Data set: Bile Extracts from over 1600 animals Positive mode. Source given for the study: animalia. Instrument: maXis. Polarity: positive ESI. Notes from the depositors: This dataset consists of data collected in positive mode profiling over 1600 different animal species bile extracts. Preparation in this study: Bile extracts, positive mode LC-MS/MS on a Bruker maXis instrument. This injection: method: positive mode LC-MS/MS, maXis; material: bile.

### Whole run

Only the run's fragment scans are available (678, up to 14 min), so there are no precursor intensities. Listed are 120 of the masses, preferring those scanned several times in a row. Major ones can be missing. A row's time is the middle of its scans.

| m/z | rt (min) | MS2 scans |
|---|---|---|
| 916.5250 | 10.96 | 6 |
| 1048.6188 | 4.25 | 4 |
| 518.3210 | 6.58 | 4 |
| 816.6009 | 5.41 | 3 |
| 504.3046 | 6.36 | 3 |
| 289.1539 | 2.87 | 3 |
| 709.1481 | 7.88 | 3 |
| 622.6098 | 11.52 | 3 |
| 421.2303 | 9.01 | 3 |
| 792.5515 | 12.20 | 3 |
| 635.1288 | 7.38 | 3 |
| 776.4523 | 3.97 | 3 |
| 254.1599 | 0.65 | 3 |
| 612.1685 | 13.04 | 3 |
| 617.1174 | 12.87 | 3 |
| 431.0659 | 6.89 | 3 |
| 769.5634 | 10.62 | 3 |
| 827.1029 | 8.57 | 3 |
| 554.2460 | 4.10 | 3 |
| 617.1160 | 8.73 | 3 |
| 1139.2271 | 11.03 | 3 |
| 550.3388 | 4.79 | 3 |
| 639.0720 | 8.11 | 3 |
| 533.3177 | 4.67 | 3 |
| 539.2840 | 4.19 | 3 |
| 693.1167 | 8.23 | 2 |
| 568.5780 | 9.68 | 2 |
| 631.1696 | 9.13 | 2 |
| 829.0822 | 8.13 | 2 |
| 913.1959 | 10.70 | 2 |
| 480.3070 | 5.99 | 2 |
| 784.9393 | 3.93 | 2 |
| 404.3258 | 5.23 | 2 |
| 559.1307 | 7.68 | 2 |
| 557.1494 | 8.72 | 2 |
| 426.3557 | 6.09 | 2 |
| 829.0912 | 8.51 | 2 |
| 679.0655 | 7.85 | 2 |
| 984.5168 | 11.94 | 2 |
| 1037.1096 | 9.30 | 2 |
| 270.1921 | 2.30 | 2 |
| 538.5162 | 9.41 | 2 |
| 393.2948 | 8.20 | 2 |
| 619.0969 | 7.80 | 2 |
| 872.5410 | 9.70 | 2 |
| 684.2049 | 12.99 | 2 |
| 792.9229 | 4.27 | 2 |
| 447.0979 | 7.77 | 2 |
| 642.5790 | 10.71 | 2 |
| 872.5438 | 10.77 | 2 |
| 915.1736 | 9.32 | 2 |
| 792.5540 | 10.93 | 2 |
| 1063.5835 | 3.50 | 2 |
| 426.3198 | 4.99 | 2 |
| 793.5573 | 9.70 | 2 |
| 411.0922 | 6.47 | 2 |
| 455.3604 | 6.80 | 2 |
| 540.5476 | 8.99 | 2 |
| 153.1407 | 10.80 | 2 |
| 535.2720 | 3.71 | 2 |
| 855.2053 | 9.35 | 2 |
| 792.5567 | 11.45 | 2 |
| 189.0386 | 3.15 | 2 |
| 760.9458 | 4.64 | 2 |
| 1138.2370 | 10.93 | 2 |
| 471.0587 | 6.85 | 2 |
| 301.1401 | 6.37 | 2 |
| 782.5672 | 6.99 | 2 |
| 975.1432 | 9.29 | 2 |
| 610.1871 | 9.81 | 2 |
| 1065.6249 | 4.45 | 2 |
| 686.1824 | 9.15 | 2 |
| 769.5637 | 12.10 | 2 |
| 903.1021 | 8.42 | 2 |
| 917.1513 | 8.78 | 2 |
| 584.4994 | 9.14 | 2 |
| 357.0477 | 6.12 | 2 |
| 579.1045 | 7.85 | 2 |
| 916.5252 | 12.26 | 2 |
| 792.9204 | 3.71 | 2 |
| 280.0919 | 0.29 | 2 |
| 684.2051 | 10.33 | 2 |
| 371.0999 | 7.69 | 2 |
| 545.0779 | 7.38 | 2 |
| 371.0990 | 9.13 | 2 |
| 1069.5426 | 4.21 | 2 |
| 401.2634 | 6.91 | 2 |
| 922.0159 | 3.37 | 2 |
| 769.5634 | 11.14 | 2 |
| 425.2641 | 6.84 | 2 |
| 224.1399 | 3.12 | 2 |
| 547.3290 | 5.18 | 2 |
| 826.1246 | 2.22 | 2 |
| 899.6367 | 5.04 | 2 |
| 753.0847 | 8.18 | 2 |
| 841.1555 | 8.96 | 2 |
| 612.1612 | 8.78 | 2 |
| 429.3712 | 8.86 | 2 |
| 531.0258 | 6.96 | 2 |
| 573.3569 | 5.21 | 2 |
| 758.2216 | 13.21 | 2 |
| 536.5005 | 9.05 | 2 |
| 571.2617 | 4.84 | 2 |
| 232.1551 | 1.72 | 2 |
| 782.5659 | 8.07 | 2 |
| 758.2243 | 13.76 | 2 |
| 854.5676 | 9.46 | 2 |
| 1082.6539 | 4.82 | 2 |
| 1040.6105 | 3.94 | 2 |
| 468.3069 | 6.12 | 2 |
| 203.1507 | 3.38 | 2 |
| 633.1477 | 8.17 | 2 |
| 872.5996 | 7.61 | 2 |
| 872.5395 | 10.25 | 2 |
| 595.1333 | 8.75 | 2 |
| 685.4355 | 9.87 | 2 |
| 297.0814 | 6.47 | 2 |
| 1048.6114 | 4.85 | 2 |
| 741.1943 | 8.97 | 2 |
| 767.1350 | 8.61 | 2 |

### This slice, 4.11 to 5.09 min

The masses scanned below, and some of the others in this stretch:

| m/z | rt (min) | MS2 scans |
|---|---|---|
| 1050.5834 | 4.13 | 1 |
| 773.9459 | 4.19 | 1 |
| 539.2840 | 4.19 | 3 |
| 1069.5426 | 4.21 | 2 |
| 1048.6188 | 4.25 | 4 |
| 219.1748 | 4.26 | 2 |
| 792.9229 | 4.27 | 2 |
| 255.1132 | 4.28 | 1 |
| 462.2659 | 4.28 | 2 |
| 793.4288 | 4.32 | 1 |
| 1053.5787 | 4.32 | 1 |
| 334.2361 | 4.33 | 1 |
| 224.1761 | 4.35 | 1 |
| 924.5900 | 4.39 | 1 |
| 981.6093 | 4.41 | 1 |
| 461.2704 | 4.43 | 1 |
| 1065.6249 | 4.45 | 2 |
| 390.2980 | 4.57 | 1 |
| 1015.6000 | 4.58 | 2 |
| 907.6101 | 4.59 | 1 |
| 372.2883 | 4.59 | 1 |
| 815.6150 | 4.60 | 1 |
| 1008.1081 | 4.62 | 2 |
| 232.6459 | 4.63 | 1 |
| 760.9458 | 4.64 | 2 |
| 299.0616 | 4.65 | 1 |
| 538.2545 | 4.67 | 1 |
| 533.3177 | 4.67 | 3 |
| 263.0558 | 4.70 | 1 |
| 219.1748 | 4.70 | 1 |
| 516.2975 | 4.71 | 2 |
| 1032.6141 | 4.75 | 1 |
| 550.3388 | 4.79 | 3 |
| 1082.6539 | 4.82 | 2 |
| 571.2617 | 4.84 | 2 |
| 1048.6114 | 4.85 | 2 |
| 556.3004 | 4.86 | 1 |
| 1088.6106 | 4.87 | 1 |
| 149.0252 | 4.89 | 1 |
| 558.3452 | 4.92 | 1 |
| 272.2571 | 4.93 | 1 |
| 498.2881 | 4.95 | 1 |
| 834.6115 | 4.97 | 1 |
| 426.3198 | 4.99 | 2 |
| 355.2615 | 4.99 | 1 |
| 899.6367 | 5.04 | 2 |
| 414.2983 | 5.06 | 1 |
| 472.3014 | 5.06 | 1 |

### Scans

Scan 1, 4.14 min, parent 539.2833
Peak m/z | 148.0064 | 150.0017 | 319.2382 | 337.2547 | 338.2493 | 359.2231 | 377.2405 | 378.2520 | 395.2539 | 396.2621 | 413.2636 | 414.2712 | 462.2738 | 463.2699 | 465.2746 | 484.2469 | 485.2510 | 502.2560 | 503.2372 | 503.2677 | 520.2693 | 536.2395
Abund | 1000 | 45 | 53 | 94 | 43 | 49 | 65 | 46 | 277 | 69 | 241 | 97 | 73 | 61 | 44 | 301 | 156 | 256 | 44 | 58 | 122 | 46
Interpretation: Tentative composition C26H45NNaO7S+. What was isolated is the M+1 isotope of that ion.

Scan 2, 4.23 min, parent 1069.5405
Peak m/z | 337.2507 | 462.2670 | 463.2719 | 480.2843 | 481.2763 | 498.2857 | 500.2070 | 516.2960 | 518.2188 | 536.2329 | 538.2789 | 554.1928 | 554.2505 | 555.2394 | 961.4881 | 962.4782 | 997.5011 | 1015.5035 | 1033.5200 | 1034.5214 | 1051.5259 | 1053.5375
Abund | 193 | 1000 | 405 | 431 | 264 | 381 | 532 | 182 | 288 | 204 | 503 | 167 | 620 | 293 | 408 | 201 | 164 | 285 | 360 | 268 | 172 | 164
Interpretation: Tentative composition C52H90KN2O14S2+. Another ion of the same compound would help confirm this.
Annotated peaks:
m/z 1015.5035 C48H84KN2O14S2+ loss of C4H6
m/z 1033.5200 C52H86KN2O12S2+ loss of 2 H2O
m/z 1034.5214 C52H85KNO13S2+ loss of H2O + NH3

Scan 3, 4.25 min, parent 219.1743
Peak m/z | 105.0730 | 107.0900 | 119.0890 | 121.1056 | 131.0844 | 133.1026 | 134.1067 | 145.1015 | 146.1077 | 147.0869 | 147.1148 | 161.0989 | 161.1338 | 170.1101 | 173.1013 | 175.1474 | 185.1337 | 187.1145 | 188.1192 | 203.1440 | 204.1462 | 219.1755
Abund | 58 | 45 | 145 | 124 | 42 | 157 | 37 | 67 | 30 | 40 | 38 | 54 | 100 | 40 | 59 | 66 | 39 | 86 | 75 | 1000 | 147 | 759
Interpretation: [M+H-H2O]+ of C15H24O2; a weak lead is 3,5-Di-tert-butyl-4-hydroxybenzyl alcohol, CC(C)(C)c1cc(CO)cc(C(C)(C)C)c1O or something close to it.
Annotated peaks:
m/z 131.0844 C10H11+ loss of C5H12O
m/z 133.1026 C10H13+ loss of C5H10O
m/z 145.1015 C11H13+ loss of C4H10O
m/z 161.1338 C12H17+ loss of C3H6O
m/z 175.1474 C13H19+ loss of C2H4O
m/z 203.1440 C14H19O+ loss of CH4
m/z 219.1755 precursor
Chance of each structure for C15H24O2 [M+H-H2O]+:
3,5-Di-tert-butyl-4-hydroxybenzyl alcohol, CC(C)(C)c1cc(CO)cc(C(C)(C)C)c1O: 31%
2,6-di-tert-butyl-4-methoxyphenol, COc1cc(C(C)(C)C)c(O)c(C(C)(C)C)c1: 3%
none of these: 66%

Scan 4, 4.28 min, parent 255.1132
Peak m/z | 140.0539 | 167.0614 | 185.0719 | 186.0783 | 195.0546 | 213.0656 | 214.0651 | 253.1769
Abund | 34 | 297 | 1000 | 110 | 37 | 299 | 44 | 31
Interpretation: Ion C15H15N2O2+, likely [M+H]+ of C15H14N2O2; structure open.
Annotated peaks:
m/z 167.0614 C11H7N2+ loss of C4H8O2
m/z 185.0719 C11H9N2O+ loss of C4H6O
m/z 213.0656 C12H9N2O2+ loss of C3H6

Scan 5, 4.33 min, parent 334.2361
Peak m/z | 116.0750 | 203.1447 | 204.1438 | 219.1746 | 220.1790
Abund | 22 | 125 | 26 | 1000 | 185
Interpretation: The ion is C20H32NO3+.
Annotated peaks:
m/z 203.1447 C14H19O+
m/z 219.1746 C15H23O+

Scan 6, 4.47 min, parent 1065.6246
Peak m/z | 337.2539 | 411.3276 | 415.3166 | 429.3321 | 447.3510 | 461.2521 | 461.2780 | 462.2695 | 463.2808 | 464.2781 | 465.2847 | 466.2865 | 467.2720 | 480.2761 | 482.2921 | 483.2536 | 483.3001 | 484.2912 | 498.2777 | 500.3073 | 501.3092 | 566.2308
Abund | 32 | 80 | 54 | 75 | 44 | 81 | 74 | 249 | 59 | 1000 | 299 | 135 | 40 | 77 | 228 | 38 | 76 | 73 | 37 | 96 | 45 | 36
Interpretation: The ion is C54H97O16S2+. A better scan would help confirm this.
Annotated peaks:
m/z 463.2808 C30H39O4+

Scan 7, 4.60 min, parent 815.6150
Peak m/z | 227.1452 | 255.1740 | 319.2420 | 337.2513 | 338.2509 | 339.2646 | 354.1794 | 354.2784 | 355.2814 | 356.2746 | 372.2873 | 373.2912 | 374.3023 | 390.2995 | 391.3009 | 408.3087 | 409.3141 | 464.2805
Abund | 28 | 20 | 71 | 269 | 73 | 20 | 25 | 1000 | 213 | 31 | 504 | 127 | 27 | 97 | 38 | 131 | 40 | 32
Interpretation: The ion is C48H83N2O8+.
Annotated peaks:
m/z 338.2509 C23H32NO+
m/z 354.2784 C24H36NO+
m/z 390.2995 C24H40NO3+

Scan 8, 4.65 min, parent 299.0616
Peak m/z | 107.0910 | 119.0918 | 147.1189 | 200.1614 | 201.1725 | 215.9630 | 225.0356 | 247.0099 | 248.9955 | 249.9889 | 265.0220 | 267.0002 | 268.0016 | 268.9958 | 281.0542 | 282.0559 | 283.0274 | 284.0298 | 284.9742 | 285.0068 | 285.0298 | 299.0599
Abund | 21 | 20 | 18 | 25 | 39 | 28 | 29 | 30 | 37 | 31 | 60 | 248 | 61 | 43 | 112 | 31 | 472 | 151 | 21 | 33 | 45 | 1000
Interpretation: Tentative composition C13H15O6S+. May be an in-source fragment.

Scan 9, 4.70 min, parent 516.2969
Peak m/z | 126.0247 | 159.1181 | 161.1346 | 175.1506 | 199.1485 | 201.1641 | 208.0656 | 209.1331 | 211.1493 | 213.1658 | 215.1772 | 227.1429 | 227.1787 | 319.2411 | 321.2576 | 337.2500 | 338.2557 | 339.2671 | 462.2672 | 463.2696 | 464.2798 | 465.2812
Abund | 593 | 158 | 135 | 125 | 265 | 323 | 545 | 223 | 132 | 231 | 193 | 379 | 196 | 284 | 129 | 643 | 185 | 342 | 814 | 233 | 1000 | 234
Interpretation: The ion is C26H46NO7S+. Likely class: Steroids and steroid derivatives.
Annotated peaks:
m/z 159.1181 C12H15+
m/z 199.1485 C15H19+
m/z 201.1641 C15H21+
m/z 208.0656 C7H14NO4S+
m/z 209.1331 C16H17+
m/z 211.1493 C16H19+
m/z 227.1429 C16H19O+
m/z 227.1787 C17H23+
m/z 319.2411 C24H31+
m/z 321.2576 C24H33+
m/z 337.2500 C24H33O+
m/z 339.2671 C24H35O+
m/z 462.2672 C26H40NO4S+ loss of 3 H2O

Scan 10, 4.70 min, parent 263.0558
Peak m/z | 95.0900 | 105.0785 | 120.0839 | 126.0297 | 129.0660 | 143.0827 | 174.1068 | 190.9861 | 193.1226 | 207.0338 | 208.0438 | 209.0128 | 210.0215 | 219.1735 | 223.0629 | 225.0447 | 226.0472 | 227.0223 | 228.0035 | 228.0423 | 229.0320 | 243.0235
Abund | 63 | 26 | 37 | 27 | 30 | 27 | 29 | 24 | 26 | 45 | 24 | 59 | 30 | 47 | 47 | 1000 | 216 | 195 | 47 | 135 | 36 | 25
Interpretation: Reads as siloxane background ion.

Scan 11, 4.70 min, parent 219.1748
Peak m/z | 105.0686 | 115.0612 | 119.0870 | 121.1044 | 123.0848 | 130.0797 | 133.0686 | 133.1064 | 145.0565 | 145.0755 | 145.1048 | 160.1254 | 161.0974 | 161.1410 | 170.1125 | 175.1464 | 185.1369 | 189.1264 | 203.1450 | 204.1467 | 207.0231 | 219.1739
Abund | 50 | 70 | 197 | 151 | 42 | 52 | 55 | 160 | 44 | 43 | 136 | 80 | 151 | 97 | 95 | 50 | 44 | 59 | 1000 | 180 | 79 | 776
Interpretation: The ion is C15H23O+.
Annotated peaks:
m/z 105.0686 C8H9+
m/z 119.0870 C9H11+
m/z 161.0974 C11H13O+ loss of C4H10
m/z 189.1264 C13H17O+ loss of C2H6
m/z 203.1450 C14H19O+ loss of CH4
m/z 219.1739 precursor

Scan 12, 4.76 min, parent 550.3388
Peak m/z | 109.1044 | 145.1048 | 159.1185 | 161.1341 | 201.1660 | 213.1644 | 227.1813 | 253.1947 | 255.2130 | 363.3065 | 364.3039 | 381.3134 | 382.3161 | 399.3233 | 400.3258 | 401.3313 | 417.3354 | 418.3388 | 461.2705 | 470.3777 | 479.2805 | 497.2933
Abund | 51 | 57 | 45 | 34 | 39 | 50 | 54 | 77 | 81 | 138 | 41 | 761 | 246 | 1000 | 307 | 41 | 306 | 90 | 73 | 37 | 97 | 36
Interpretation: The ion is C27H52NO8S+.

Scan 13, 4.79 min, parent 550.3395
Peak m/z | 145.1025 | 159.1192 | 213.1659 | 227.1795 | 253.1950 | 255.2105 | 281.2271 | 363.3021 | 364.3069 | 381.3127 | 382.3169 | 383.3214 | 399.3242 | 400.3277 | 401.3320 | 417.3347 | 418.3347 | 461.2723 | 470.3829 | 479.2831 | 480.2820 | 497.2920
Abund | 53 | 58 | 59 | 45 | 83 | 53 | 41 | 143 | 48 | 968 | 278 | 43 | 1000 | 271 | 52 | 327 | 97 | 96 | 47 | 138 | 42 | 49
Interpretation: The ion is C27H52NO8S+.

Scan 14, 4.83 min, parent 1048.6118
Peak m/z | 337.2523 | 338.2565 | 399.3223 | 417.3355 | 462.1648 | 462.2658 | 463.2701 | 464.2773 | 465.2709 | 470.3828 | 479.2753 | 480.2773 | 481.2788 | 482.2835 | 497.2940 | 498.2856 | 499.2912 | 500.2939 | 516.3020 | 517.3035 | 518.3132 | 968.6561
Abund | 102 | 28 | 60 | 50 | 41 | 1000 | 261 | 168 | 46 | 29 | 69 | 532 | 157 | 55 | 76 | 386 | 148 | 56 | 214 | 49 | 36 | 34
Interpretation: [2M+NH4]+ of C26H45NO7S; probably Taurocholic acid, CC(CCC(=O)NCCS(=O)(=O)O)C1CCC2C3C(O)CC4CC(O)CCC4(C)C3CC(O)C12C or a near isomer. Likely class: Steroids and steroid derivatives. Another ion of the same compound would help confirm this.
Annotated peaks:
m/z 399.3223 C22H43N2O4+

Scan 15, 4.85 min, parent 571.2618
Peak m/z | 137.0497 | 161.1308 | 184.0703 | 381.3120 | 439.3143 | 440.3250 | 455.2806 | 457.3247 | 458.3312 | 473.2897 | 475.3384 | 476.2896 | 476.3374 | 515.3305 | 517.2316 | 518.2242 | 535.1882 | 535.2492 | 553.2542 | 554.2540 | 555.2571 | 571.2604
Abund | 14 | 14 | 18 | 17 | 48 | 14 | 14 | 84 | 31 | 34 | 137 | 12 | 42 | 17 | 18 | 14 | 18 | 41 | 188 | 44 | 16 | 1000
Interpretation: Precursor loses H2O to 553.2542, H3PO4 to 473.2897.

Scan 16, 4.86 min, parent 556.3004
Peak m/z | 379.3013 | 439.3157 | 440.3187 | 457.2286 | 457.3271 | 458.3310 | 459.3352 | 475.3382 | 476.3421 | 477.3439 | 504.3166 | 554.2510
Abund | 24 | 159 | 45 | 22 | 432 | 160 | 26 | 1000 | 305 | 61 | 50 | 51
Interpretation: Tentative composition C27H48NaO8S+. What was isolated is the M+1 isotope of that ion.

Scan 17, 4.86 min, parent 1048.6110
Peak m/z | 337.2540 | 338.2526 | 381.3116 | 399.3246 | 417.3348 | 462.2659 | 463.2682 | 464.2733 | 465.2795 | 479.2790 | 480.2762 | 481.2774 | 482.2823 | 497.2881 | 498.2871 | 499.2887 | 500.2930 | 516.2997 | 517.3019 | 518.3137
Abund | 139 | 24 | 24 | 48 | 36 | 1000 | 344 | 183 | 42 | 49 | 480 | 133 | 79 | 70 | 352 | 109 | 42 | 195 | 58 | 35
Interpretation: [2M+NH4]+ of C26H45NO7S; probably Taurocholic acid, CC(CCC(=O)NCCS(=O)(=O)O)C1CCC2C3C(O)CC4CC(O)CCC4(C)C3CC(O)C12C or a near isomer. Likely class: Steroids and steroid derivatives. Another ion of the same compound would help confirm this.

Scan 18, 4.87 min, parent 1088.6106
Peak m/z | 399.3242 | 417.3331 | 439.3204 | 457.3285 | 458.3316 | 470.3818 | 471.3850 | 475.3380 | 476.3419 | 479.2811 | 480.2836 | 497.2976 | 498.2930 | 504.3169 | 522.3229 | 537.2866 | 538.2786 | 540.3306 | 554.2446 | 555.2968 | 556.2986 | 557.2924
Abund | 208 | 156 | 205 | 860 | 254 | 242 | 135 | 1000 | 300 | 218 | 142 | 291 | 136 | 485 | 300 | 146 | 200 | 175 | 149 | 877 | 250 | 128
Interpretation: The ion is C54H96NaO16S2+. What was isolated is the M+1 isotope of that ion.

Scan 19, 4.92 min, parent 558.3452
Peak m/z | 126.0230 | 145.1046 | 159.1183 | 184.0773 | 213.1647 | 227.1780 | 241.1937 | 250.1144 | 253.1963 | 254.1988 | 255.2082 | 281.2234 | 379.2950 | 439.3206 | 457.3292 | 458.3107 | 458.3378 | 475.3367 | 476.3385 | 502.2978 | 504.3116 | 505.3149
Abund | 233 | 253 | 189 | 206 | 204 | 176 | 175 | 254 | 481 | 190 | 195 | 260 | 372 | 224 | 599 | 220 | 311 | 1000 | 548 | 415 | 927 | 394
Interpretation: [M+H]+ of C29H51NO7S; a weak lead is CC(CCCC(C)C1CCC2C3C(O)CC4CC(O)CCC4(C)C3CC(O)C12C)C(=O)NCCS(=O)(=O)O or something close to it.
Annotated peaks:
m/z 126.0230 C2H8NO3S+
m/z 145.1046 C8H17S+
m/z 159.1183 C12H15+
m/z 184.0773 C12H10NO+
m/z 213.1647 C16H21+
m/z 227.1780 C17H23+
m/z 241.1937 C18H25+
m/z 250.1144 C10H20NO4S+
m/z 253.1963 C19H25+
m/z 439.3206 C26H47O3S+
m/z 457.3292 C29H45O4+
m/z 504.3116 C29H46NO4S+ loss of 3 H2O
Chance of each structure for C29H51NO7S [M+H]+:
CC(CCCC(C)C1CCC2C3C(O)CC4CC(O)CCC4(C)C3CC(O)C12C)C(=O)NCCS(=O)(=O)O: 39%
none of these: 61%

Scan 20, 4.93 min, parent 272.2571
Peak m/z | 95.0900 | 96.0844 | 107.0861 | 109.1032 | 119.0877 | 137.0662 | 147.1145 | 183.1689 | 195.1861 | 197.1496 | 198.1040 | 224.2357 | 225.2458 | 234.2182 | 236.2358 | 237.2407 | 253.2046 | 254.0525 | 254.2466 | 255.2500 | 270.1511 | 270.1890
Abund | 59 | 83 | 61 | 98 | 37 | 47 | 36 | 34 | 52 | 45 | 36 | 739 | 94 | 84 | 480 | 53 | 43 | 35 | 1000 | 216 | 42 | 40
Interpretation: Ion C16H34NO2+, likely [M+H]+ of C16H33NO2; structure open.
Annotated peaks:
m/z 107.0861 C8H11+
m/z 109.1032 C8H13+
m/z 224.2357 C15H30N+ loss of CH4O2
m/z 236.2358 C16H30N+ loss of 2 H2O
m/z 254.2466 C16H32NO+ loss of H2O

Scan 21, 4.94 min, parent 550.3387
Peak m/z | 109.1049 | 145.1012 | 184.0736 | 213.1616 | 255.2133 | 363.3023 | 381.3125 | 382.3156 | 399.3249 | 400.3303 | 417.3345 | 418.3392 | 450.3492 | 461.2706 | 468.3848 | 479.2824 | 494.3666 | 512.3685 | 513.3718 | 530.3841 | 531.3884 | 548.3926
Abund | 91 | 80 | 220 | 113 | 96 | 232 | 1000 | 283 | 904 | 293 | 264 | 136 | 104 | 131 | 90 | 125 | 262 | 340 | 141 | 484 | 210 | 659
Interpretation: Tentative composition C27H52NO8S+. A better scan would help confirm this.

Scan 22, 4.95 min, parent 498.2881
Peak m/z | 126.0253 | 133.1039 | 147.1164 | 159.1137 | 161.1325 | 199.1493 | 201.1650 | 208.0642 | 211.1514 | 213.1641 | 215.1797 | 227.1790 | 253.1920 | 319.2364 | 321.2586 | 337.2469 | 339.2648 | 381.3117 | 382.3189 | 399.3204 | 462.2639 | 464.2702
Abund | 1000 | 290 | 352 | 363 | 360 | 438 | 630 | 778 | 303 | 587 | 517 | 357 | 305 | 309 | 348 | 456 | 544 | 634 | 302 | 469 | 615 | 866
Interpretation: Ion C26H44NO6S+, likely [M+H]+ of C26H43NO6S; structure open. Likely class: Steroids and steroid derivatives.
Annotated peaks:
m/z 133.1039 C7H17S+
m/z 147.1164 C11H15+
m/z 161.1325 C12H17+
m/z 199.1493 C15H19+
m/z 201.1650 C15H21+
m/z 208.0642 C7H14NO4S+
m/z 213.1641 C16H21+
m/z 215.1797 C16H23+
m/z 227.1790 C17H23+
m/z 382.3189 C23H44NOS+
m/z 462.2639 C26H40NO4S+ loss of 2 H2O

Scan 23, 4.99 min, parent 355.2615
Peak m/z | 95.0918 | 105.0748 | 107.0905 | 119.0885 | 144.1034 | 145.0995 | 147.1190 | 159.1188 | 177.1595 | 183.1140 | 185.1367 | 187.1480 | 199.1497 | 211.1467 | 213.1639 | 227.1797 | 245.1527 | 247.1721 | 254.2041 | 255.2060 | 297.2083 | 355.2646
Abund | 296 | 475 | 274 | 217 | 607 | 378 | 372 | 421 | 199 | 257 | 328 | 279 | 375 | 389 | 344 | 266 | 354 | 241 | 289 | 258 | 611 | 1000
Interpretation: Tentative composition C24H35O2+. Much of the strong signal is not assigned to this ion.

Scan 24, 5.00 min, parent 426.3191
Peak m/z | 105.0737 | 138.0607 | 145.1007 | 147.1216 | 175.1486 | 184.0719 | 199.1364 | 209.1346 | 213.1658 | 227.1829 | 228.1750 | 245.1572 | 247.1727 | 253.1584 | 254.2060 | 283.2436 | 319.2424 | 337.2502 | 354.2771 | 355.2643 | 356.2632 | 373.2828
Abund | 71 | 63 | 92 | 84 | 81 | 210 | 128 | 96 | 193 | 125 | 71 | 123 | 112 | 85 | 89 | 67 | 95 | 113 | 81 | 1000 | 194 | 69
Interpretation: [M+NH4]+ of C24H40O5; probably cholic acid, CC(CCC(=O)O)C1CCC2C3C(O)CC4CC(O)CCC4(C)C3CC(O)C12C or a near isomer. Likely class: Steroids and steroid derivatives.
Annotated peaks:
m/z 145.1007 C11H13+
m/z 175.1486 C13H19+
m/z 209.1346 C16H17+
m/z 213.1658 C16H21+
m/z 227.1829 C17H23+
m/z 228.1750 C16H22N+
m/z 283.2436 C21H31+
m/z 337.2502 C24H33O+
m/z 355.2643 C24H35O2+
m/z 356.2632 C23H34NO2+
Chance of each structure for C24H40O5 [M+NH4]+:
cholic acid, CC(CCC(=O)O)C1CCC2C3C(O)CC4CC(O)CCC4(C)C3CC(O)C12C: 28%
1beta,3alpha,7alpha-Trihydroxy-5beta-cholan-24-oic Acid, CC(CCC(=O)O)C1CCC2C3C(O)CC4CC(O)CC(O)C4(C)C3CCC12C: 6%
avicholic acid, CC(CCC(=O)O)C1C(O)CC2C3C(O)CC4CC(O)CCC4(C)C3CCC21C: 5%
none of these: 61%

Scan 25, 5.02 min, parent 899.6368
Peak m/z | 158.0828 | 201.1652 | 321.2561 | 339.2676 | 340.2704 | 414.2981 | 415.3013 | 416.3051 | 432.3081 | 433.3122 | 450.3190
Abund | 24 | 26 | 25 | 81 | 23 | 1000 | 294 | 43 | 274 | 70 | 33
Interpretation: The ion is C52H87N2O10+. A better scan would help confirm this.

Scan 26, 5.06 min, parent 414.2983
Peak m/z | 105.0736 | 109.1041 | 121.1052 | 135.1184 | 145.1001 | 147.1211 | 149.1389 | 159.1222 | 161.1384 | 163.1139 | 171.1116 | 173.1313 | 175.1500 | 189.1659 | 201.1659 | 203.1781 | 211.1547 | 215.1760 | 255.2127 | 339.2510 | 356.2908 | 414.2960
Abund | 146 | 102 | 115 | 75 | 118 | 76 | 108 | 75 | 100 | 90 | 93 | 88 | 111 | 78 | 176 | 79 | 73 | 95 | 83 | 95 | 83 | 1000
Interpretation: Fragments with one fitting formula: 149.1389 C5H17N4O+, 135.1184 C10H15+.

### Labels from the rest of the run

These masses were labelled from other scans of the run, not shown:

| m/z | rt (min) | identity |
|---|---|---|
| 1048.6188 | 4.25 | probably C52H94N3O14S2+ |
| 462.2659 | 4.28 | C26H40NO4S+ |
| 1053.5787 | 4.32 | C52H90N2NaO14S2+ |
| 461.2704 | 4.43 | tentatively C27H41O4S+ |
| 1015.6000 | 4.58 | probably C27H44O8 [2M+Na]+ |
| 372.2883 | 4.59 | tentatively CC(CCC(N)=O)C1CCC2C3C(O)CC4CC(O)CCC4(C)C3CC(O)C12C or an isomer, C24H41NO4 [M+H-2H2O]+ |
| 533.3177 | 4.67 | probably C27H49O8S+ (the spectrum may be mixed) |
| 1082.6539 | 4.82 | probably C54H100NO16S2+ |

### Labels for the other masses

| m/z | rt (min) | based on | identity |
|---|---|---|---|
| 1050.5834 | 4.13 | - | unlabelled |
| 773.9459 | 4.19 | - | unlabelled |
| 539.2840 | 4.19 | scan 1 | perhaps an isotope peak of C26H45NNaO7S+ |
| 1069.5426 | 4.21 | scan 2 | tentatively C52H90KN2O14S2+ |
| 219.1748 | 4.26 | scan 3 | tentatively 3,5-Di-tert-butyl-4-hydroxybenzyl alcohol or an isomer, C15H24O2 [M+H-H2O]+, usually a lab contaminant |
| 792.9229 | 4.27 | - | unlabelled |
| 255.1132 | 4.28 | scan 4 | probably C15H14N2O2 [M+H]+ |
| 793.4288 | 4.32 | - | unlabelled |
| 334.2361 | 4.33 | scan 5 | C20H32NO3+ |
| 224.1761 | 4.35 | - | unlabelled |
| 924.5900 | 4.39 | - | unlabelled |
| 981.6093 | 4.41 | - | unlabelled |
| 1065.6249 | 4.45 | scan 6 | probably C54H97O16S2+ |
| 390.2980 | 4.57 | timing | probably [M+H-H2O]+ of the molecule that gives 372.2883 (C24H41NO4) |
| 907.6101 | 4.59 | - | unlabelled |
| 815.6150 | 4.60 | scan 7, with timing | probably [2M+H]+ of the molecule that gives 372.2883 (C24H41NO4) |
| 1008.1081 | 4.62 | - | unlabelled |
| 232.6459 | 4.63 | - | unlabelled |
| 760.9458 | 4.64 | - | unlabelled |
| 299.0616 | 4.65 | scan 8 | tentatively C13H15O6S+ |
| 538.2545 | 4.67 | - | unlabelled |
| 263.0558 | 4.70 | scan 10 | probably a siloxane background ion |
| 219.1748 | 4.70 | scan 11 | C15H23O+ |
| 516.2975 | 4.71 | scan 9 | C26H46NO7S+ |
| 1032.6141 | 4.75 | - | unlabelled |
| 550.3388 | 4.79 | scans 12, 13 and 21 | probably C27H52NO8S+ |
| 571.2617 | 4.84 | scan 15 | unlabelled |
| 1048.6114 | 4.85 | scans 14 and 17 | likely Taurocholic acid or an isomer, C26H45NO7S [2M+NH4]+ |
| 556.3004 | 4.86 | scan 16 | perhaps an isotope peak of C27H48NaO8S+ |
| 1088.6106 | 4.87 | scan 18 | perhaps an isotope peak of C54H96NaO16S2+ |
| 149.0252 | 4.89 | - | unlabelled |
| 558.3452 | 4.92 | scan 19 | tentatively CC(CCCC(C)C1CCC2C3C(O)CC4CC(O)CCC4(C)C3CC(O)C12C)C(=O)NCCS(=O)(=O)O or an isomer, C29H51NO7S [M+H]+ |
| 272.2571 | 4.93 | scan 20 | probably C16H33NO2 [M+H]+ |
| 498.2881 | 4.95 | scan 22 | probably C26H43NO6S [M+H]+ |
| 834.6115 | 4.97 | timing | probably [2M+NH4]+ of the molecule that gives 426.3198 (likely cholic acid or an isomer) |
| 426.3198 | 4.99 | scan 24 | likely cholic acid or an isomer, C24H40O5 [M+NH4]+ |
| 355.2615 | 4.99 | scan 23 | tentatively C24H35O2+ (the spectrum may be mixed) |
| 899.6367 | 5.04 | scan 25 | probably C52H87N2O10+ |
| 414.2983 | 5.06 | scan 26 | unlabelled |
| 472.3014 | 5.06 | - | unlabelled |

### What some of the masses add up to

- At 4.59 min, 3 masses probably come from one molecule, tentatively CC(CCC(N)=O)C1CCC2C3C(O)CC4CC(O)CCC4(C)C3CC(O)C12C or an isomer (C24H41NO4): 372.2883 [M+H-2H2O]+, 390.2980 [M+H-H2O]+ and 815.6150 [2M+H]+.
- At 4.99 min, 2 masses probably come from one molecule, likely cholic acid or an isomer (C24H40O5): 426.3198 [M+NH4]+ and 834.6115 [2M+NH4]+.